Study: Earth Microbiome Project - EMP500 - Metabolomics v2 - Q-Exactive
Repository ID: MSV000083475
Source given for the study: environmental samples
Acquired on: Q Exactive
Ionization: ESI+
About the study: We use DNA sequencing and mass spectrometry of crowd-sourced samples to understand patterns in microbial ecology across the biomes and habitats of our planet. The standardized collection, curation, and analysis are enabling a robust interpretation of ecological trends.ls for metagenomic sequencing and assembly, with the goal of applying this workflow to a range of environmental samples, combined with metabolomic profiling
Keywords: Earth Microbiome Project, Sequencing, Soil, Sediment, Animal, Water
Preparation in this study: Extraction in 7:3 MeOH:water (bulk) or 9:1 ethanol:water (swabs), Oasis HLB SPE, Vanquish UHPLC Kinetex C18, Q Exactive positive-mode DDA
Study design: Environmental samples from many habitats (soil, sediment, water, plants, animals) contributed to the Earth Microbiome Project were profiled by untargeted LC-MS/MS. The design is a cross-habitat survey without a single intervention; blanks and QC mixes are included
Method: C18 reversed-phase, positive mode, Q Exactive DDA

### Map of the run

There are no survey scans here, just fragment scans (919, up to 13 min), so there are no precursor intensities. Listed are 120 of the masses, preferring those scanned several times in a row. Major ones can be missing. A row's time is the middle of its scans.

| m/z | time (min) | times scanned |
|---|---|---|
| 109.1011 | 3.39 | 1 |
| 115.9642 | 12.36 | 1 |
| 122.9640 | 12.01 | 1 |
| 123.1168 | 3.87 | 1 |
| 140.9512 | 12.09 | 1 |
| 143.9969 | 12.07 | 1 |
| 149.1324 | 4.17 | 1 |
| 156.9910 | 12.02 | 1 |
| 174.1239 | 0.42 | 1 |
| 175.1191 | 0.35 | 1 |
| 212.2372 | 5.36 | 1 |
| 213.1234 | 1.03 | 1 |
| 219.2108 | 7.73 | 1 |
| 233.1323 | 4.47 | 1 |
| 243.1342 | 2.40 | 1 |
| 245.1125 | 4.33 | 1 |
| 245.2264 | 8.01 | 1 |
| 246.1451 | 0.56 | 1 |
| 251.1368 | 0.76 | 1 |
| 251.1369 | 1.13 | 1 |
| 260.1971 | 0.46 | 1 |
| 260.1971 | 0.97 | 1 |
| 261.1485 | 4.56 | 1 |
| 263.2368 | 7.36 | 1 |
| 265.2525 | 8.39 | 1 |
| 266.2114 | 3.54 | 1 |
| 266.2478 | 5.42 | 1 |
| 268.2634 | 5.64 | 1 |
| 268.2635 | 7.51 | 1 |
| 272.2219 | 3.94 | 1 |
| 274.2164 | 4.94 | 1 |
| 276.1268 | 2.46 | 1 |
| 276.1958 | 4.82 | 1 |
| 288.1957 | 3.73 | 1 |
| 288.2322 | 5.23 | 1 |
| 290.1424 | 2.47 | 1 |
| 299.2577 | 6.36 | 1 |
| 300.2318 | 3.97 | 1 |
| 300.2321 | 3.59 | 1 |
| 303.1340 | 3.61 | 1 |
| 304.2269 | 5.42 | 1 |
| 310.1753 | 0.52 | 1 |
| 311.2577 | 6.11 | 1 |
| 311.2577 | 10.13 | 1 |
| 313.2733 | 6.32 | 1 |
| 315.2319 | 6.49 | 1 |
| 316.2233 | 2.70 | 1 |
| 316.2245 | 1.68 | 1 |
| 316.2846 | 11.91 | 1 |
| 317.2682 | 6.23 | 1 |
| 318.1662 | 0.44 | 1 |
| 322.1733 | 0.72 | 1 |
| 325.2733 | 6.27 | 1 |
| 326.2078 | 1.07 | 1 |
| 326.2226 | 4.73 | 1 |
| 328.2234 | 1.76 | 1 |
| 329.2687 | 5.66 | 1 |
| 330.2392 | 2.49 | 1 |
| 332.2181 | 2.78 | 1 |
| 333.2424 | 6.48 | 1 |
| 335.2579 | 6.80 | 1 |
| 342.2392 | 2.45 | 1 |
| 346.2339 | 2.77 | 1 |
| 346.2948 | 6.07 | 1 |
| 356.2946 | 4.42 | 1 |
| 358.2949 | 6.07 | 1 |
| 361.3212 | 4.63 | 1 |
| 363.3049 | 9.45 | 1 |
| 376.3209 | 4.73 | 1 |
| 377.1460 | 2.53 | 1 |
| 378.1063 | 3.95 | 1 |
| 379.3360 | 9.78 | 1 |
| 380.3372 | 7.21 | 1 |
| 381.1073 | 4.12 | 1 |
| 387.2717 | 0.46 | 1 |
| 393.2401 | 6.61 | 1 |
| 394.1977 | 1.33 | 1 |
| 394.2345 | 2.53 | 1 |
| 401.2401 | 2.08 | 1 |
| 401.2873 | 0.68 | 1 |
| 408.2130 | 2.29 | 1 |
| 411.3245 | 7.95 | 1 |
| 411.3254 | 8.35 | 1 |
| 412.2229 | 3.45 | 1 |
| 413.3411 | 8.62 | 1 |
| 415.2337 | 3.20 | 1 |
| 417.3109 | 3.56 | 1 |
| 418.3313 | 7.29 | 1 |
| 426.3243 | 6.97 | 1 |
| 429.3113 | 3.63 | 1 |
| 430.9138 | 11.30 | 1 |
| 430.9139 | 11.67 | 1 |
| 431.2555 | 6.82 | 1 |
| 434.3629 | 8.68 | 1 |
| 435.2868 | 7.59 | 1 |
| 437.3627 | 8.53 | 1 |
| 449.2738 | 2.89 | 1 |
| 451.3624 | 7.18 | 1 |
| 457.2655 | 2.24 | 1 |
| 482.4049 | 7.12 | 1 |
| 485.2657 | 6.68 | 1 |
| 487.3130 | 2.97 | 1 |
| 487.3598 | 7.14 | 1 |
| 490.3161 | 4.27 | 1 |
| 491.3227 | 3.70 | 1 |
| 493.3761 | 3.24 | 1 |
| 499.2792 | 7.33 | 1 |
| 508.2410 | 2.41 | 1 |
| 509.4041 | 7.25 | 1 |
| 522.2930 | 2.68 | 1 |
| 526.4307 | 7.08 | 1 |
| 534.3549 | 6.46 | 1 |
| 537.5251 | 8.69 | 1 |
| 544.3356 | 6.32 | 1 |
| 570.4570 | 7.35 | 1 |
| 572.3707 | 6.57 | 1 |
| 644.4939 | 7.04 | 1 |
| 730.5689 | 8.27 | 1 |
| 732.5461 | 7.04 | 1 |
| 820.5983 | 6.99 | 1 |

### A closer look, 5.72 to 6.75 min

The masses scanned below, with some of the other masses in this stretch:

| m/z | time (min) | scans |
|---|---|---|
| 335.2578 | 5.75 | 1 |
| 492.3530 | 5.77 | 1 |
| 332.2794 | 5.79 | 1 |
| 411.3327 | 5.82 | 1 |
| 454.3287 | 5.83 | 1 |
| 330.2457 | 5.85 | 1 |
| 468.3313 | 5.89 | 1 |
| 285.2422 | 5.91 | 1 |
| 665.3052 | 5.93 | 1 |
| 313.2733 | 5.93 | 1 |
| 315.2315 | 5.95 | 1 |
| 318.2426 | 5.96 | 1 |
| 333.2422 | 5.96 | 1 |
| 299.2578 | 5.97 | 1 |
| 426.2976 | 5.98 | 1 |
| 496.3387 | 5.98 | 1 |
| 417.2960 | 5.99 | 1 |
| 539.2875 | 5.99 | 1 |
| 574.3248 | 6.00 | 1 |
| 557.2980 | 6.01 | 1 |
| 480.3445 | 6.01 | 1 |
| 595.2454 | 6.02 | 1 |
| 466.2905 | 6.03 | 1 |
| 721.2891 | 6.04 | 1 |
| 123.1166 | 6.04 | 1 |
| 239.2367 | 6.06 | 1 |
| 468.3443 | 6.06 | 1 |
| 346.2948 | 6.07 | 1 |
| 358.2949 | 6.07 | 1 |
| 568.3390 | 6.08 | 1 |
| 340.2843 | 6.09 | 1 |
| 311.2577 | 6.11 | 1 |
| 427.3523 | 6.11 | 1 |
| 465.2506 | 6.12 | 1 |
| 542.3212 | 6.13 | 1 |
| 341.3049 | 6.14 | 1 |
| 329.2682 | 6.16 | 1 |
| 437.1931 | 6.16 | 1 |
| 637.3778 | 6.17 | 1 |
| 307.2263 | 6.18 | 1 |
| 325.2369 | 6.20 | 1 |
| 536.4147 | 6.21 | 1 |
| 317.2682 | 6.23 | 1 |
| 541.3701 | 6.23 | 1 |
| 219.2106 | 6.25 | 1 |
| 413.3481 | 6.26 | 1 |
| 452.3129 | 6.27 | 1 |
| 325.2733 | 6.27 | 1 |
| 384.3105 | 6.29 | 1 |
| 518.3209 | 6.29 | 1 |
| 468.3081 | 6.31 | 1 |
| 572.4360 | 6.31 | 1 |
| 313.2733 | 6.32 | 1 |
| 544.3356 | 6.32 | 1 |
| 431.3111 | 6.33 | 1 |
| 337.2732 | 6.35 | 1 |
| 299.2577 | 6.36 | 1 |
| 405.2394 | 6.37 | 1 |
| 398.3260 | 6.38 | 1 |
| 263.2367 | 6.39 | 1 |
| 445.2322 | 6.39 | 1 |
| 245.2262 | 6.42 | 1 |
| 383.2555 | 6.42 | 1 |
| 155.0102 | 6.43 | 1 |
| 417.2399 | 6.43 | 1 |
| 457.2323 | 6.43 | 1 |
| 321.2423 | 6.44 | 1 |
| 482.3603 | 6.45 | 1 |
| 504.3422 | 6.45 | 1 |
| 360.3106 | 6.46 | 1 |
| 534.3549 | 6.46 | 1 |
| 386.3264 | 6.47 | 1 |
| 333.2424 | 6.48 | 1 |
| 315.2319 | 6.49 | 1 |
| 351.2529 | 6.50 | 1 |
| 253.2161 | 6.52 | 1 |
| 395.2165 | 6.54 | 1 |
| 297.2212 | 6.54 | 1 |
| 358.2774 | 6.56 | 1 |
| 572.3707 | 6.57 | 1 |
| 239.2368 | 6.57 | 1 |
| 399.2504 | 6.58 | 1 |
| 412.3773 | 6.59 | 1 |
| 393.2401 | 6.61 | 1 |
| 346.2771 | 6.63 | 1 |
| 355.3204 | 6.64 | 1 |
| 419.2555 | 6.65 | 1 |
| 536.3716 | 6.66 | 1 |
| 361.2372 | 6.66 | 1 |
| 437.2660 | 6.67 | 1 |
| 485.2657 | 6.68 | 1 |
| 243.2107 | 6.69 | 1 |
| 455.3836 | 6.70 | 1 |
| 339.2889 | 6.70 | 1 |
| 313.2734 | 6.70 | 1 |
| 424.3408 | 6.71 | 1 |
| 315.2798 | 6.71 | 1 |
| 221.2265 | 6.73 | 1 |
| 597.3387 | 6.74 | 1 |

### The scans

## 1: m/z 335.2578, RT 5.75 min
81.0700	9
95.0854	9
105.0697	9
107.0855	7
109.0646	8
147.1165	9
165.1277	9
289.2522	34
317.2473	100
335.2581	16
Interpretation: Composition C21H35O3+; not identified further.
Peak assignments:
- 335.2581 = C21H35O3+ (precursor)
- 317.2473 = C21H33O2+ loss of H2O
- 289.2522 = C20H33O+ loss of CH2O2
- 165.1277 = C11H17O+
- 147.1165 = C11H15+
- 109.0646 = C7H9O+
- 107.0855 = C8H11+
- 105.0697 = C8H9+
- 95.0854 = C7H11+
- 81.0700 = C6H9+

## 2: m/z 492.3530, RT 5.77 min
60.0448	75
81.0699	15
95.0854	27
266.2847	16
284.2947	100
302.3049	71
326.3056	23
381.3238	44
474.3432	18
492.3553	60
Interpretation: Ion C25H50NO8+, likely [M+H]+ of C25H49NO8; structure open.
Peak assignments:
- 492.3553 = C25H50NO8+ (precursor)
- 474.3432 = C25H48NO7+ loss of H2O
- 326.3056 = C20H40NO2+
- 302.3049 = C18H40NO2+
- 284.2947 = C18H38NO+
- 266.2847 = C18H36N+
- 95.0854 = C7H11+
- 81.0699 = C6H9+
- 60.0448 = C2H6NO+

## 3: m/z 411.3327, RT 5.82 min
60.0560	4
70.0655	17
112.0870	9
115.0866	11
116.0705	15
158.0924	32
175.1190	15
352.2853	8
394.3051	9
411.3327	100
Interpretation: [M+H]+ of C22H42N4O3. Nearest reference: FA 16:1 amide of arginine; the fit is partial.
Peak assignments:
- 411.3327 = C22H43N4O3+ (precursor)
- 352.2853 = C21H38NO3+ loss of CH5N3
- 175.1190 = C6H15N4O2+
- 158.0924 = C6H12N3O2+
- 116.0705 = C5H10NO2+
- 115.0866 = C5H11N2O+
- 112.0870 = C5H10N3+
- 70.0655 = C4H8N+

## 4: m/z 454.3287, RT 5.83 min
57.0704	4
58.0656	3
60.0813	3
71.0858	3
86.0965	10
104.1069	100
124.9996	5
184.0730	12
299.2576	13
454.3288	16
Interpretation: Probably LPC O-14:0, C22H48NO6P, as [M+H]+.
Peak assignments:
- 454.3288 = C22H49NO6P+ (precursor)
- 299.2576 = C18H35O3+
- 184.0730 = C5H15NO4P+
- 124.9996 = C2H6O4P+
- 104.1069 = C5H14NO+
- 86.0965 = C5H12N+

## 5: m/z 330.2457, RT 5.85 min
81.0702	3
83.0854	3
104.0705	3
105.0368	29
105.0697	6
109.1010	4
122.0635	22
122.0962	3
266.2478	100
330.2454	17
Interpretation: Small ions: 105.0697 C8H9+. Tentative formulas, best first: C18H36NO2S+, score 0.39.

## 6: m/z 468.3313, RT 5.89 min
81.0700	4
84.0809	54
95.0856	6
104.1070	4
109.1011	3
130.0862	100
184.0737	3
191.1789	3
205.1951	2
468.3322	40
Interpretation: Tentative composition C26H46NO6+.
Peak assignments:
- 468.3322 = C26H46NO6+ (precursor)
- 130.0862 = C6H12NO2+
- 104.1070 = C5H14NO+
- 95.0856 = C7H11+
- 84.0809 = C5H10N+

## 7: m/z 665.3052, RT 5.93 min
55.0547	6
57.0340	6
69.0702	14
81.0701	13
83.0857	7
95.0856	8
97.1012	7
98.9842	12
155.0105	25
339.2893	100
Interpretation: Small ions: 97.1012 C7H13+, 95.0856 C7H11+, 83.0857 C6H11+, 81.0701 C6H9+, 69.0702 C5H9+, 57.0340 C3H5O+, 55.0547 C4H7+.

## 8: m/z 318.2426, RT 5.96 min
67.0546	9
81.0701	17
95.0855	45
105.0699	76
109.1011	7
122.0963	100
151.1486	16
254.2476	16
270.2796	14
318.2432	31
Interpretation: Ion C20H32NO2+, likely [M+H]+ of C20H31NO2; structure open.
Peak assignments:
- 318.2432 = C20H32NO2+ (precursor)
- 151.1486 = C11H19+
- 122.0963 = C8H12N+
- 109.1011 = C8H13+
- 105.0699 = C8H9+
- 95.0855 = C7H11+
- 81.0701 = C6H9+
- 67.0546 = C5H7+

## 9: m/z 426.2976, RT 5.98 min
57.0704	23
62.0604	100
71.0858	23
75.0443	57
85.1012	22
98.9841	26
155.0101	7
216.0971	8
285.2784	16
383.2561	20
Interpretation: Probably LPE O-15:0, C20H44NO6P, as [M+H]+.
Peak assignments:
- 383.2561 = C18H40O6P+ loss of C2H5N
- 285.2784 = C18H37O2+
- 155.0101 = C3H8O5P+
- 98.9841 = H4O4P+
- 85.1012 = C6H13+
- 75.0443 = C3H7O2+
- 71.0858 = C5H11+
- 62.0604 = C2H8NO+
- 57.0704 = C4H9+

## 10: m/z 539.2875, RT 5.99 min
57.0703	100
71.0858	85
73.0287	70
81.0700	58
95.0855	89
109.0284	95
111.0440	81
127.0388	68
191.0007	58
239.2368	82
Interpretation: Composition C25H47O10S+; not identified further. This ion alone may not settle the call.
Peak assignments:
- 239.2368 = C16H31O+
- 191.0007 = C6H7O5S+
- 127.0388 = C6H7O3+
- 111.0440 = C6H7O2+
- 109.0284 = C6H5O2+
- 95.0855 = C7H11+
- 81.0700 = C6H9+
- 73.0287 = C3H5O2+
- 71.0858 = C5H11+
- 57.0703 = C4H9+

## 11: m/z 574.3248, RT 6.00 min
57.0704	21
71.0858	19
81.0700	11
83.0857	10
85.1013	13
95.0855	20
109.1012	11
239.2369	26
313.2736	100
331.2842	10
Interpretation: Tentatively the lipid SQMG 16:0 (C25H48O11S, [M+NH4]+).
Peak assignments:
- 331.2842 = C19H39O4+
- 313.2736 = C19H37O3+
- 239.2369 = C16H31O+
- 109.1012 = C8H13+
- 95.0855 = C7H11+
- 85.1013 = C6H13+
- 83.0857 = C6H11+
- 81.0700 = C6H9+
- 71.0858 = C5H11+
- 57.0704 = C4H9+

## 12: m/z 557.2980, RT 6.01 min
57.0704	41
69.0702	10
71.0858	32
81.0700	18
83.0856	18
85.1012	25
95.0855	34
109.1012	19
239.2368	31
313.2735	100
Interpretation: Comes out with scan 11, and the two masses fit one molecule, C25H48O11S, as [M+NH4]+ there and [M+H]+ here. Probably SQMG 16:0, C25H48O11S, as [M+H]+.
Peak assignments:
- 313.2735 = C19H37O3+
- 239.2368 = C16H31O+
- 109.1012 = C8H13+
- 95.0855 = C7H11+
- 85.1012 = C6H13+
- 83.0856 = C6H11+
- 81.0700 = C6H9+
- 71.0858 = C5H11+
- 69.0702 = C5H9+
- 57.0704 = C4H9+

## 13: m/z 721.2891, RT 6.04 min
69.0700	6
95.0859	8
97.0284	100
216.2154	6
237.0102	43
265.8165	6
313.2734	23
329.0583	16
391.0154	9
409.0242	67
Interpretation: Small ions: 97.0284 C5H5O2+, 95.0859 C7H11+, 69.0700 C5H9+.

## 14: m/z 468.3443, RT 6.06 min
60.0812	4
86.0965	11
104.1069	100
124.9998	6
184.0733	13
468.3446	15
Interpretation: Probably LPC O-15:0, C23H50NO6P, as [M+H]+.
Peak assignments:
- 468.3446 = C23H51NO6P+ (precursor)
- 184.0733 = C5H15NO4P+
- 124.9998 = C2H6O4P+
- 104.1069 = C5H14NO+
- 86.0965 = C5H12N+

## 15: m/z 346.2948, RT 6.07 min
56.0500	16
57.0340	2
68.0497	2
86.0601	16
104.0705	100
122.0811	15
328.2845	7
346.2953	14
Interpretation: Ion C19H40NO4+, likely [M+H]+ of C19H39NO4; structure open.
Peak assignments:
- 346.2953 = C19H40NO4+ (precursor)
- 328.2845 = C19H38NO3+ loss of H2O
- 122.0811 = C4H12NO3+
- 104.0705 = C4H10NO2+
- 86.0601 = C4H8NO+
- 56.0500 = C3H6N+
Ranked candidates for C19H39NO4 [M+H]+:
- CCCCCCCCCCCCCCC(=O)NC(CO)(CO)CO, p=17%
- CCCCCCCCCCCCCCC(=O)OCC(N)(CO)CO (in silico), p=10%
- [bis(2-hydroxyethyl)amino] pentadecanoate, CCCCCCCCCCCCCCC(=O)ON(CCO)CCO, p=10%
- not listed, p=63%

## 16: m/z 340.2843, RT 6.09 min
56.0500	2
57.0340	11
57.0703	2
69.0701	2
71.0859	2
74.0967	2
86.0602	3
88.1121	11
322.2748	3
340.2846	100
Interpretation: Composition C20H38NO3+; not identified further.
Peak assignments:
- 340.2846 = C20H38NO3+ (precursor)
- 322.2748 = C20H36NO2+ loss of H2O
- 88.1121 = C5H14N+
- 86.0602 = C4H8NO+
- 74.0967 = C4H12N+
- 71.0859 = C5H11+
- 69.0701 = C5H9+
- 57.0703 = C4H9+
- 57.0340 = C3H5O+
- 56.0500 = C3H6N+

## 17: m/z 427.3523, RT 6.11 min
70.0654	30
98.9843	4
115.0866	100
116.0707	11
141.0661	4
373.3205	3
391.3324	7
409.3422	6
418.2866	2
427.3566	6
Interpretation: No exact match. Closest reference: FA 16:1 amide of ornithine ([M+H]+ 369.3112), shifted by +58.0419 (+C3H6O). So [M+H]+ of C24H46N2O4. Treat the relationship as a lead only.
Peak assignments:
- 427.3566 = C24H47N2O4+ (precursor)
- 409.3422 = C24H45N2O3+ loss of H2O
- 391.3324 = C24H43N2O2+ loss of 2 H2O
- 116.0707 = C5H10NO2+
- 115.0866 = C5H11N2O+
- 70.0654 = C4H8N+

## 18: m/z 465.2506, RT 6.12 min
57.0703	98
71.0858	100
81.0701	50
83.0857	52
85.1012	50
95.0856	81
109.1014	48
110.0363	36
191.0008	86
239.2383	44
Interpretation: Tentative composition C25H37O8+. This scan alone may not settle the call.
Peak assignments:
- 110.0363 = C6H6O2+•
- 109.1014 = C8H13+
- 95.0856 = C7H11+
- 85.1012 = C6H13+
- 83.0857 = C6H11+
- 81.0701 = C6H9+
- 71.0858 = C5H11+
- 57.0703 = C4H9+

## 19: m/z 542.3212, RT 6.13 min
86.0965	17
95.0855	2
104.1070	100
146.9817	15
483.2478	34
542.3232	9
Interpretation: Ion C26H50NNaO7P+, likely [M+Na]+ of C26H50NO7P; structure open.
Peak assignments:
- 542.3232 = C26H50NNaO7P+ (precursor)
- 483.2478 = C23H41NaO7P+ loss of C3H9N
- 146.9817 = C2H5NaO4P+
- 104.1070 = C5H14NO+
- 86.0965 = C5H12N+

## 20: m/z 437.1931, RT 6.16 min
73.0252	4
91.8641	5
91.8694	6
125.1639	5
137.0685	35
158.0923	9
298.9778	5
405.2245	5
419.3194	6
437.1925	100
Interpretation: Tentative composition C24H30NaO6+. This ion alone may not settle the call.

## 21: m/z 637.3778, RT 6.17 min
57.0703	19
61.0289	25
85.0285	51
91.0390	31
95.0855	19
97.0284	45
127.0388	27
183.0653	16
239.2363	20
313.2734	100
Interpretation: Tentative composition C31H57O13+.
Peak assignments:
- 313.2734 = C19H37O3+
- 239.2363 = C16H31O+
- 183.0653 = C9H11O4+
- 127.0388 = C6H7O3+
- 97.0284 = C5H5O2+
- 95.0855 = C7H11+
- 91.0390 = C3H7O3+
- 85.0285 = C4H5O2+
- 61.0289 = C2H5O2+
- 57.0703 = C4H9+

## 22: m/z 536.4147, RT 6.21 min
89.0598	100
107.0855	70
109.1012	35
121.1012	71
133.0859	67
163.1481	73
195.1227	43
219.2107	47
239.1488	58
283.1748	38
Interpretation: Ion C28H58NO8+, likely [M+NH4]+ of C28H54O8; structure open.
Peak assignments:
- 283.1748 = C12H27O7+
- 239.1488 = C10H23O6+
- 219.2107 = C16H27+
- 195.1227 = C8H19O5+
- 163.1481 = C12H19+
- 121.1012 = C9H13+
- 109.1012 = C8H13+
- 107.0855 = C8H11+

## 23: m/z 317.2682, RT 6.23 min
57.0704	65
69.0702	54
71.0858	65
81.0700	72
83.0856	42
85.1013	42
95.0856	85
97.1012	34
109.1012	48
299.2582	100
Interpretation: Tentatively the lipid MG 15:0 (C18H36O4, [M+H]+).
Peak assignments:
- 299.2582 = C18H35O3+ loss of H2O
- 109.1012 = C8H13+
- 97.1012 = C7H13+
- 95.0856 = C7H11+
- 85.1013 = C6H13+
- 83.0856 = C6H11+
- 81.0700 = C6H9+
- 71.0858 = C5H11+
- 69.0702 = C5H9+
- 57.0704 = C4H9+

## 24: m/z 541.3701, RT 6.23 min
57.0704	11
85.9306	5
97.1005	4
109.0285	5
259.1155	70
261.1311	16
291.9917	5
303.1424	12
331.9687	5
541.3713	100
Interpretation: Appears at about the same time as scan 22, and together they fit one molecule, C28H54O8, as [M+NH4]+ there and [M+Na]+ here. That would make the ion C28H54NaO8+.
Peak assignments:
- 541.3713 = C28H54NaO8+ (precursor)
- 261.1311 = C10H22NaO6+
- 259.1155 = C10H20NaO6+
- 109.0285 = C6H5O2+
- 97.1005 = C7H13+
- 57.0704 = C4H9+
Ranked candidates for C28H54O8 [M+Na]+:
- CCCCCCCCCCCCCCCC(=O)OCCOCCOCCOCCOCCC(=O)OC, p=7%
- CCCCCCCCCCCCCCCC(=O)OCCOCCOCCOCCOCCOC(C)=O, p=3%
- not listed, p=90%

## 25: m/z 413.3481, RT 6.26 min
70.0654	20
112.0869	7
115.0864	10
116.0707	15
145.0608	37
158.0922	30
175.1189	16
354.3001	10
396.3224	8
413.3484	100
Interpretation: Likely C16:0 N-Acyl Arginine, CCCCCCCCCCCCCCCC(=O)NC(CCCN=C(N)N)C(=O)O or a close isomer (C22H44N4O3, [M+H]+).
Peak assignments:
- 413.3484 = C22H45N4O3+ (precursor)
- 396.3224 = C22H42N3O3+ loss of NH3
- 354.3001 = C21H40NO3+ loss of CH5N3
- 175.1189 = C6H15N4O2+
- 158.0922 = C6H12N3O2+
- 145.0608 = C5H9N2O3+
- 116.0707 = C5H10NO2+
- 115.0864 = C5H11N2O+
- 112.0869 = C5H10N3+
- 70.0654 = C4H8N+

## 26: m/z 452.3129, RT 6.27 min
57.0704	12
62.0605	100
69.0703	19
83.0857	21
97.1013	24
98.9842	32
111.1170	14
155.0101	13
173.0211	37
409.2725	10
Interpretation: Tentative formulas, best first: C22H47NO6P+, score 0.68. The first would be C22H46NO6P as [M+H]+. Assuming C22H47NO6P+: fragment formulas: 409.2725 C20H42O6P+, 173.0211 C3H10O6P+, 155.0101 C3H8O5P+, 111.1170 C8H15+, 98.9842 H4O4P+, 97.1013 C7H13+, 83.0857 C6H11+, 69.0703 C5H9+, 62.0605 C2H8NO+, 57.0704 C4H9+.

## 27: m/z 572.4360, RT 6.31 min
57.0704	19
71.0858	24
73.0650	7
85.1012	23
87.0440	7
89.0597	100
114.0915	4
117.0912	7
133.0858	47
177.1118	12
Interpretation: [M+NH4]+ of C28H58O10; a weak lead is CCCCCCCCCCOCCOCCOCCOCCOCCOCCOCCOCCOCCO or something close to it. Likely class: Organooxygen compounds.
Peak assignments:
- 177.1118 = C8H17O4+
- 133.0858 = C6H13O3+
- 117.0912 = C6H13O2+
- 89.0597 = C4H9O2+
- 87.0440 = C4H7O2+
- 85.1012 = C6H13+
- 73.0650 = C4H9O+
- 71.0858 = C5H11+
- 57.0704 = C4H9+

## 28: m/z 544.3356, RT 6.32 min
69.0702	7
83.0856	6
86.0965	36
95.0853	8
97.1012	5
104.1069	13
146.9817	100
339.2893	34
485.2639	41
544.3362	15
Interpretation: Probably LPC 18:1, C26H52NO7P, as [M+Na]+.
Peak assignments:
- 544.3362 = C26H52NNaO7P+ (precursor)
- 485.2639 = C23H43NaO7P+ loss of C3H9N
- 339.2893 = C21H39O3+
- 146.9817 = C2H5NaO4P+
- 104.1069 = C5H14NO+
- 97.1012 = C7H13+
- 95.0853 = C7H11+
- 86.0965 = C5H12N+
- 83.0856 = C6H11+
- 69.0702 = C5H9+

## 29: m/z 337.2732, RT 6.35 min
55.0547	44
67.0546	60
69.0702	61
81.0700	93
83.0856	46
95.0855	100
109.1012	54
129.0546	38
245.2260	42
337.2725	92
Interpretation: Tentatively the lipid MG 18:2 (C21H38O4, [M+H-H2O]+).
Peak assignments:
- 337.2725 = C21H37O3+ (precursor)
- 245.2260 = C18H29+ loss of C3H8O3
- 129.0546 = C6H9O3+
- 109.1012 = C8H13+
- 95.0855 = C7H11+
- 83.0856 = C6H11+
- 81.0700 = C6H9+
- 69.0702 = C5H9+
- 67.0546 = C5H7+
- 55.0547 = C4H7+

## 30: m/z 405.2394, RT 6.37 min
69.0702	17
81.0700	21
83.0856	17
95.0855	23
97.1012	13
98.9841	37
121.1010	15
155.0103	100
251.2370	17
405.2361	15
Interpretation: Tentative composition C20H38O6P+.
Peak assignments:
- 405.2361 = C20H38O6P+ (precursor)
- 251.2370 = C17H31O+
- 155.0103 = C3H8O5P+
- 121.1010 = C9H13+
- 98.9841 = H4O4P+
- 97.1012 = C7H13+
- 95.0855 = C7H11+
- 83.0856 = C6H11+
- 81.0700 = C6H9+
- 69.0702 = C5H9+

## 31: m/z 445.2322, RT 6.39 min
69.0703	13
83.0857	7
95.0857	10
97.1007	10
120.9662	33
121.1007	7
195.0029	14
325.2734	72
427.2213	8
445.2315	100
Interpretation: Losses from the precursor: H2O to 427.2213. Small ions: 121.1007 C9H13+, 97.1007 C7H13+, 95.0857 C7H11+, 83.0857 C6H11+, 69.0703 C5H9+.

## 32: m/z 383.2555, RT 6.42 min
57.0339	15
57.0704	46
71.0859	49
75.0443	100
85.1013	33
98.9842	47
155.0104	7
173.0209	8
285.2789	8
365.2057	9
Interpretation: Tentatively the lipid LPA O-15:0 (C18H39O6P, [M+H]+).
Peak assignments:
- 285.2789 = C18H37O2+ loss of H3PO4
- 173.0209 = C3H10O6P+
- 155.0104 = C3H8O5P+
- 98.9842 = H4O4P+
- 85.1013 = C6H13+
- 75.0443 = C3H7O2+
- 71.0859 = C5H11+
- 57.0704 = C4H9+
- 57.0339 = C3H5O+

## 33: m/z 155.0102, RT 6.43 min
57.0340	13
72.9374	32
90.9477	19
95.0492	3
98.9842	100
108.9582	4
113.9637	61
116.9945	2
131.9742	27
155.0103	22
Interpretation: Composition C3H8O5P+; not identified further. Much of the strong signal is not assigned to this ion.

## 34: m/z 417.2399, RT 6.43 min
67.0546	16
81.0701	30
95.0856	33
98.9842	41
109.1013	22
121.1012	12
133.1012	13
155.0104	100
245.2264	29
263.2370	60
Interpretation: Tentative composition C21H38O6P+.
Peak assignments:
- 263.2370 = C18H31O+
- 245.2264 = C18H29+
- 155.0104 = C3H8O5P+
- 133.1012 = C10H13+
- 121.1012 = C9H13+
- 109.1013 = C8H13+
- 98.9842 = H4O4P+
- 95.0856 = C7H11+
- 81.0701 = C6H9+
- 67.0546 = C5H7+
Ranked candidates for C21H37O6P [M+H]+:
- CPA(18:2(9Z,12Z)/0:0), CCCCCC=CCC=CCCCCCCCC(=O)OCC1COP(=O)(O)O1, p=29%
- not listed, p=71%

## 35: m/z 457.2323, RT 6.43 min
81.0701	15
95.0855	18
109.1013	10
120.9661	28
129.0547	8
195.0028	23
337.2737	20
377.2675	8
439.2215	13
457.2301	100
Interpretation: Composition C21H39NaO7P+; not identified further.
Peak assignments:
- 457.2301 = C21H39NaO7P+ (precursor)
- 439.2215 = C21H37NaO6P+ loss of H2O
- 377.2675 = C21H38NaO4+ loss of HPO3
- 195.0028 = C3H9NaO6P+
- 129.0547 = C6H9O3+
- 109.1013 = C8H13+
- 95.0855 = C7H11+
- 81.0701 = C6H9+

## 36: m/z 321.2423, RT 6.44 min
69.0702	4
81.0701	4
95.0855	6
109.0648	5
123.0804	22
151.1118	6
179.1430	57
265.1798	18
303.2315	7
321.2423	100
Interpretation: Tentatively the lipid FA 20:4;O (C20H32O3, [M+H]+).
Peak assignments:
- 321.2423 = C20H33O3+ (precursor)
- 303.2315 = C20H31O2+ loss of H2O
- 265.1798 = C16H25O3+ loss of C4H8
- 179.1430 = C12H19O+
- 151.1118 = C10H15O+
- 123.0804 = C8H11O+
- 109.0648 = C7H9O+
- 95.0855 = C7H11+
- 81.0701 = C6H9+
- 69.0702 = C5H9+

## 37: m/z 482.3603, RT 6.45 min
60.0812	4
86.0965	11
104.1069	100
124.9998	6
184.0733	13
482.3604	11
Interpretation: [M+H]+ of LPC O-16:0, C24H52NO6P; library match, given at the level the spectrum supports.
Peak assignments:
- 482.3604 = C24H53NO6P+ (precursor)
- 184.0733 = C5H15NO4P+
- 124.9998 = C2H6O4P+
- 104.1069 = C5H14NO+
- 86.0965 = C5H12N+
- 60.0812 = C3H10N+

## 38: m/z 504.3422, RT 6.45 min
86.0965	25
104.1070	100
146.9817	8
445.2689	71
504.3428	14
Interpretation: Elutes with scan 37, and together they fit one molecule, C24H52NO6P, as [M+H]+ there and [M+Na]+ here. Tentatively the lipid LPC O-16:0 (C24H52NO6P, [M+Na]+).
Peak assignments:
- 504.3428 = C24H52NNaO6P+ (precursor)
- 445.2689 = C21H43NaO6P+ loss of C3H9N
- 146.9817 = C2H5NaO4P+
- 104.1070 = C5H14NO+
- 86.0965 = C5H12N+

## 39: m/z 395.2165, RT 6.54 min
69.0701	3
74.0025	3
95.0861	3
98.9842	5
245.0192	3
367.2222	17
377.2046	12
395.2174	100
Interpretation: Losses from the precursor: CO to 367.2222. Small ions: 95.0861 C7H11+, 69.0701 C5H9+.

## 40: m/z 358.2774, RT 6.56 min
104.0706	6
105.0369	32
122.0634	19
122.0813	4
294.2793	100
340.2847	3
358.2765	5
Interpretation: Tentative composition C20H40NO2S+.
Peak assignments:
- 358.2765 = C20H40NO2S+ (precursor)
- 294.2793 = C19H36NO+ loss of CH4OS
- 122.0634 = C4H12NOS+
- 105.0369 = C4H9OS+
- 104.0706 = C4H10NO2+
Ranked candidates for C20H39NO2S [M+H]+:
- CCCCCCC=CCCCCCCCC(=O)NCCCS(C)=O (in silico), p=12%
- not listed, p=88%

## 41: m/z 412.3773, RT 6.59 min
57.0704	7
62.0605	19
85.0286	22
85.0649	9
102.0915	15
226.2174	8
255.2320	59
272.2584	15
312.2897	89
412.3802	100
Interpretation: Ion C25H50NO3+, likely [M+H]+ of C25H49NO3; structure open.
Peak assignments:
- 412.3802 = C25H50NO3+ (precursor)
- 312.2897 = C19H38NO2+
- 272.2584 = C16H34NO2+
- 255.2320 = C16H31O2+
- 226.2174 = C14H28NO+
- 102.0915 = C5H12NO+
- 85.0649 = C5H9O+
- 85.0286 = C4H5O2+
- 62.0605 = C2H8NO+
- 57.0704 = C4H9+
Ranked candidates for C25H49NO3 [M+H]+:
- CCCCCCCCCCCCCC(=O)OCCN1C(C)(C)CC(O)CC1(C)C (in silico), p=18%
- not listed, p=82%

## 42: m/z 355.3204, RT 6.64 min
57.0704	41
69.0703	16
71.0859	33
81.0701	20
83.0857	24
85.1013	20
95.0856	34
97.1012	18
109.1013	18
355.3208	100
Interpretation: Composition C22H43O3+; not identified further.
Peak assignments:
- 355.3208 = C22H43O3+ (precursor)
- 109.1013 = C8H13+
- 97.1012 = C7H13+
- 95.0856 = C7H11+
- 85.1013 = C6H13+
- 83.0857 = C6H11+
- 81.0701 = C6H9+
- 71.0859 = C5H11+
- 69.0703 = C5H9+
- 57.0704 = C4H9+

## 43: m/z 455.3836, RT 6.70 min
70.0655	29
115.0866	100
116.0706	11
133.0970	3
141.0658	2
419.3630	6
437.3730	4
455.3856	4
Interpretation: Ion C26H51N2O4+, likely [M+H]+ of C26H50N2O4; structure open.
Peak assignments:
- 455.3856 = C26H51N2O4+ (precursor)
- 437.3730 = C26H49N2O3+ loss of H2O
- 419.3630 = C26H47N2O2+ loss of 2 H2O
- 116.0706 = C5H10NO2+
- 115.0866 = C5H11N2O+
- 70.0655 = C4H8N+

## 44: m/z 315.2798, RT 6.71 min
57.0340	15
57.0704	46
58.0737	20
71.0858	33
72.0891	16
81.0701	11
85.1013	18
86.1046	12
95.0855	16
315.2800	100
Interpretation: Small ions: 95.0855 C7H11+, 85.1013 C6H13+, 81.0701 C6H9+, 71.0858 C5H11+, 57.0704 C4H9+, 57.0340 C3H5O+.

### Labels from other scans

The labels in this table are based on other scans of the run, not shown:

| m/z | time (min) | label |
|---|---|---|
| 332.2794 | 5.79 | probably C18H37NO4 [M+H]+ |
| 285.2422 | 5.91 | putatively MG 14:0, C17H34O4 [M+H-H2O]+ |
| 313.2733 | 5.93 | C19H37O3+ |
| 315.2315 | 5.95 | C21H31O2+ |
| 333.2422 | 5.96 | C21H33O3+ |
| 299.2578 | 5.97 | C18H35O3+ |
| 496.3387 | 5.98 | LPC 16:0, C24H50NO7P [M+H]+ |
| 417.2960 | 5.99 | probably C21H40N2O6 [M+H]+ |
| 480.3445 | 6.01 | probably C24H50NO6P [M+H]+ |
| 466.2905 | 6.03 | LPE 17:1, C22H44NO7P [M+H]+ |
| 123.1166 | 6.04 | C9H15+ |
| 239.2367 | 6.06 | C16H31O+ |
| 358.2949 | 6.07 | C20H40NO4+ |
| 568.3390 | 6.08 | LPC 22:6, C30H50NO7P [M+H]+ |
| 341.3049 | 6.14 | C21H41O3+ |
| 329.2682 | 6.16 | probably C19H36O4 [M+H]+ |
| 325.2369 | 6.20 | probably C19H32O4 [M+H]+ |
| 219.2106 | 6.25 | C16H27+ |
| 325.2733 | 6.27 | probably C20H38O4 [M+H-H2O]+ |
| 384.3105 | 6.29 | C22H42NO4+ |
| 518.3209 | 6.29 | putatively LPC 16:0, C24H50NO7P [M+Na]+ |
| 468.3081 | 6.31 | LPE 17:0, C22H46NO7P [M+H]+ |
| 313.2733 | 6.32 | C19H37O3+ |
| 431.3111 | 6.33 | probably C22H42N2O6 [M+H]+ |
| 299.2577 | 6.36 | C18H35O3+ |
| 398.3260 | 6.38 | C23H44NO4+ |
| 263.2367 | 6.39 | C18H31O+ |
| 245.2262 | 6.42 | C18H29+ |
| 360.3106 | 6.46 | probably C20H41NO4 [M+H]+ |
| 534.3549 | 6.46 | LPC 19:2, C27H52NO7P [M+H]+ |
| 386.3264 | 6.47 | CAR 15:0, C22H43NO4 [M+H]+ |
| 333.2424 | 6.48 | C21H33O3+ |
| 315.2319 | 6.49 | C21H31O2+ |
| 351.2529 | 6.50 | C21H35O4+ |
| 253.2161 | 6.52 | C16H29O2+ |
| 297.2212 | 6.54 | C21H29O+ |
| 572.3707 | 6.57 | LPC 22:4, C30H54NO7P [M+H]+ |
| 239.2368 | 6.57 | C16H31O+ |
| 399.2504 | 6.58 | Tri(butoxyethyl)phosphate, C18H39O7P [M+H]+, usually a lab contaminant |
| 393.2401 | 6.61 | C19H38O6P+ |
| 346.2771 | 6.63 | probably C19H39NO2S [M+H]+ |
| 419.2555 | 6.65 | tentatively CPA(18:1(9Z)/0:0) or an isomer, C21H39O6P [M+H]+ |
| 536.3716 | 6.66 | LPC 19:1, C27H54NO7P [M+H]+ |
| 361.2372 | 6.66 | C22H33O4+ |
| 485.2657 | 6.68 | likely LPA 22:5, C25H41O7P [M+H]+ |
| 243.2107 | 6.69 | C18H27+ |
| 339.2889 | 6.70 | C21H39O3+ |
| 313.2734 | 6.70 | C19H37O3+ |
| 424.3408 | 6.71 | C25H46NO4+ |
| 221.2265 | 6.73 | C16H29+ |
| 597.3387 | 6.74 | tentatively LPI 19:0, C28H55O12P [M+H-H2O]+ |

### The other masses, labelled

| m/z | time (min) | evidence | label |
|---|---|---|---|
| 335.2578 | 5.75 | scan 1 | C21H35O3+ |
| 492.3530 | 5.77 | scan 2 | probably C25H49NO8 [M+H]+ |
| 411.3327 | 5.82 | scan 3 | tentatively FA 16:1 amide of arginine or an isomer, C22H42N4O3 [M+H]+ |
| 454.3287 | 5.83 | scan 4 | likely LPC O-14:0, C22H48NO6P [M+H]+ |
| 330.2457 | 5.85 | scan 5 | unknown |
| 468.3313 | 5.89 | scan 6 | tentatively C26H46NO6+ |
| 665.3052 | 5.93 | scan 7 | unknown |
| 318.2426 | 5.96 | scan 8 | probably C20H31NO2 [M+H]+ |
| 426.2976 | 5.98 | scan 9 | likely LPE O-15:0, C20H44NO6P [M+H]+ |
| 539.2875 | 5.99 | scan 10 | probably C25H47O10S+ |
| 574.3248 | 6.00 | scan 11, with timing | probably [M+NH4]+ of the molecule that gives 557.2980 (likely SQMG 16:0) |
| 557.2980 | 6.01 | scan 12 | likely SQMG 16:0, C25H48O11S [M+H]+ |
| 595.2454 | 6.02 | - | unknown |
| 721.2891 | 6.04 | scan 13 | unknown |
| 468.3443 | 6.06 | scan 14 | likely LPC O-15:0, C23H50NO6P [M+H]+ |
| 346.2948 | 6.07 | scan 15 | probably C19H39NO4 [M+H]+ |
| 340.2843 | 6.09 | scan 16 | C20H38NO3+ |
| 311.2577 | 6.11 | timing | probably [M+H-H2O]+ of the molecule that gives 329.2682 (C19H36O4) |
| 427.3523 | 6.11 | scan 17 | probably C24H46N2O4 [M+H]+ |
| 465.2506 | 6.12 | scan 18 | tentatively C25H37O8+ |
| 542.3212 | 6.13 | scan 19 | probably C26H50NO7P [M+Na]+ |
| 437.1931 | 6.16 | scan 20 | tentatively C24H30NaO6+ |
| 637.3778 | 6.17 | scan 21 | tentatively C31H57O13+ |
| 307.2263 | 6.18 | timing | probably [M+H-H2O]+ of the molecule that gives 325.2369 (C19H32O4) |
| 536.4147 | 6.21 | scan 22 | probably C28H54O8 [M+NH4]+ |
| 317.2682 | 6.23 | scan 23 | tentatively MG 15:0, C18H36O4 [M+H]+ |
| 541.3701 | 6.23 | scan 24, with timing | probably [M+Na]+ of the molecule that gives 536.4147 (C28H54O8) |
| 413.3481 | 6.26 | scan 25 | likely C16:0 N-Acyl Arginine or an isomer, C22H44N4O3 [M+H]+ |
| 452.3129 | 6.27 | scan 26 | unknown |
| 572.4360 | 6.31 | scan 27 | tentatively CCCCCCCCCCOCCOCCOCCOCCOCCOCCOCCOCCOCCO or an isomer, C28H58O10 [M+NH4]+, usually a lab contaminant |
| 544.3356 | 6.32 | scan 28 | likely LPC 18:1, C26H52NO7P [M+Na]+ |
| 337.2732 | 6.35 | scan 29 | tentatively MG 18:2, C21H38O4 [M+H-H2O]+ |
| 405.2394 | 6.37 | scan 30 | tentatively C20H38O6P+ |
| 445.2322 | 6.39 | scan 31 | unknown |
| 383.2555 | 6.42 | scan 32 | tentatively LPA O-15:0, C18H39O6P [M+H]+ |
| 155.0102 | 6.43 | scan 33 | probably C3H8O5P+ (the spectrum may be mixed) |
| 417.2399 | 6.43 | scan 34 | tentatively C21H38O6P+ |
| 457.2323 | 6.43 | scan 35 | C21H39NaO7P+ |
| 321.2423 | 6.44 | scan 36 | tentatively FA 20:4;O, C20H32O3 [M+H]+ |
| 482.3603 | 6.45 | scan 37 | putatively LPC O-16:0, C24H52NO6P [M+H]+ |
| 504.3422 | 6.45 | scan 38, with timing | probably [M+Na]+ of the molecule that gives 482.3603 (putatively LPC O-16:0) |
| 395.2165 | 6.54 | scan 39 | unknown |
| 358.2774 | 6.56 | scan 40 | tentatively C20H40NO2S+ |
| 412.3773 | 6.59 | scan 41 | probably C25H49NO3 [M+H]+ |
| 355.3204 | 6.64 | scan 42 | C22H43O3+ |
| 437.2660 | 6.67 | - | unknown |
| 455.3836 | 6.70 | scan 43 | probably C26H50N2O4 [M+H]+ |
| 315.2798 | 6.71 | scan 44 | unknown |

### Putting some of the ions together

- At 6.01 min, 2 masses probably come from one molecule, likely SQMG 16:0 (C25H48O11S): 557.2980 [M+H]+ and 574.3248 [M+NH4]+.
- At 6.16 min, 2 masses probably come from one molecule, C19H36O4: 329.2682 [M+H]+ and 311.2577 [M+H-H2O]+.
- At 6.20 min, 2 masses probably come from one molecule, C19H32O4: 325.2369 [M+H]+ and 307.2263 [M+H-H2O]+.
- At 6.21 min, 2 masses probably come from one molecule, C28H54O8: 536.4147 [M+NH4]+ and 541.3701 [M+Na]+.
- At 6.45 min, 2 masses probably come from one molecule, putatively LPC O-16:0 (C24H52NO6P): 482.3603 [M+H]+ and 504.3422 [M+Na]+.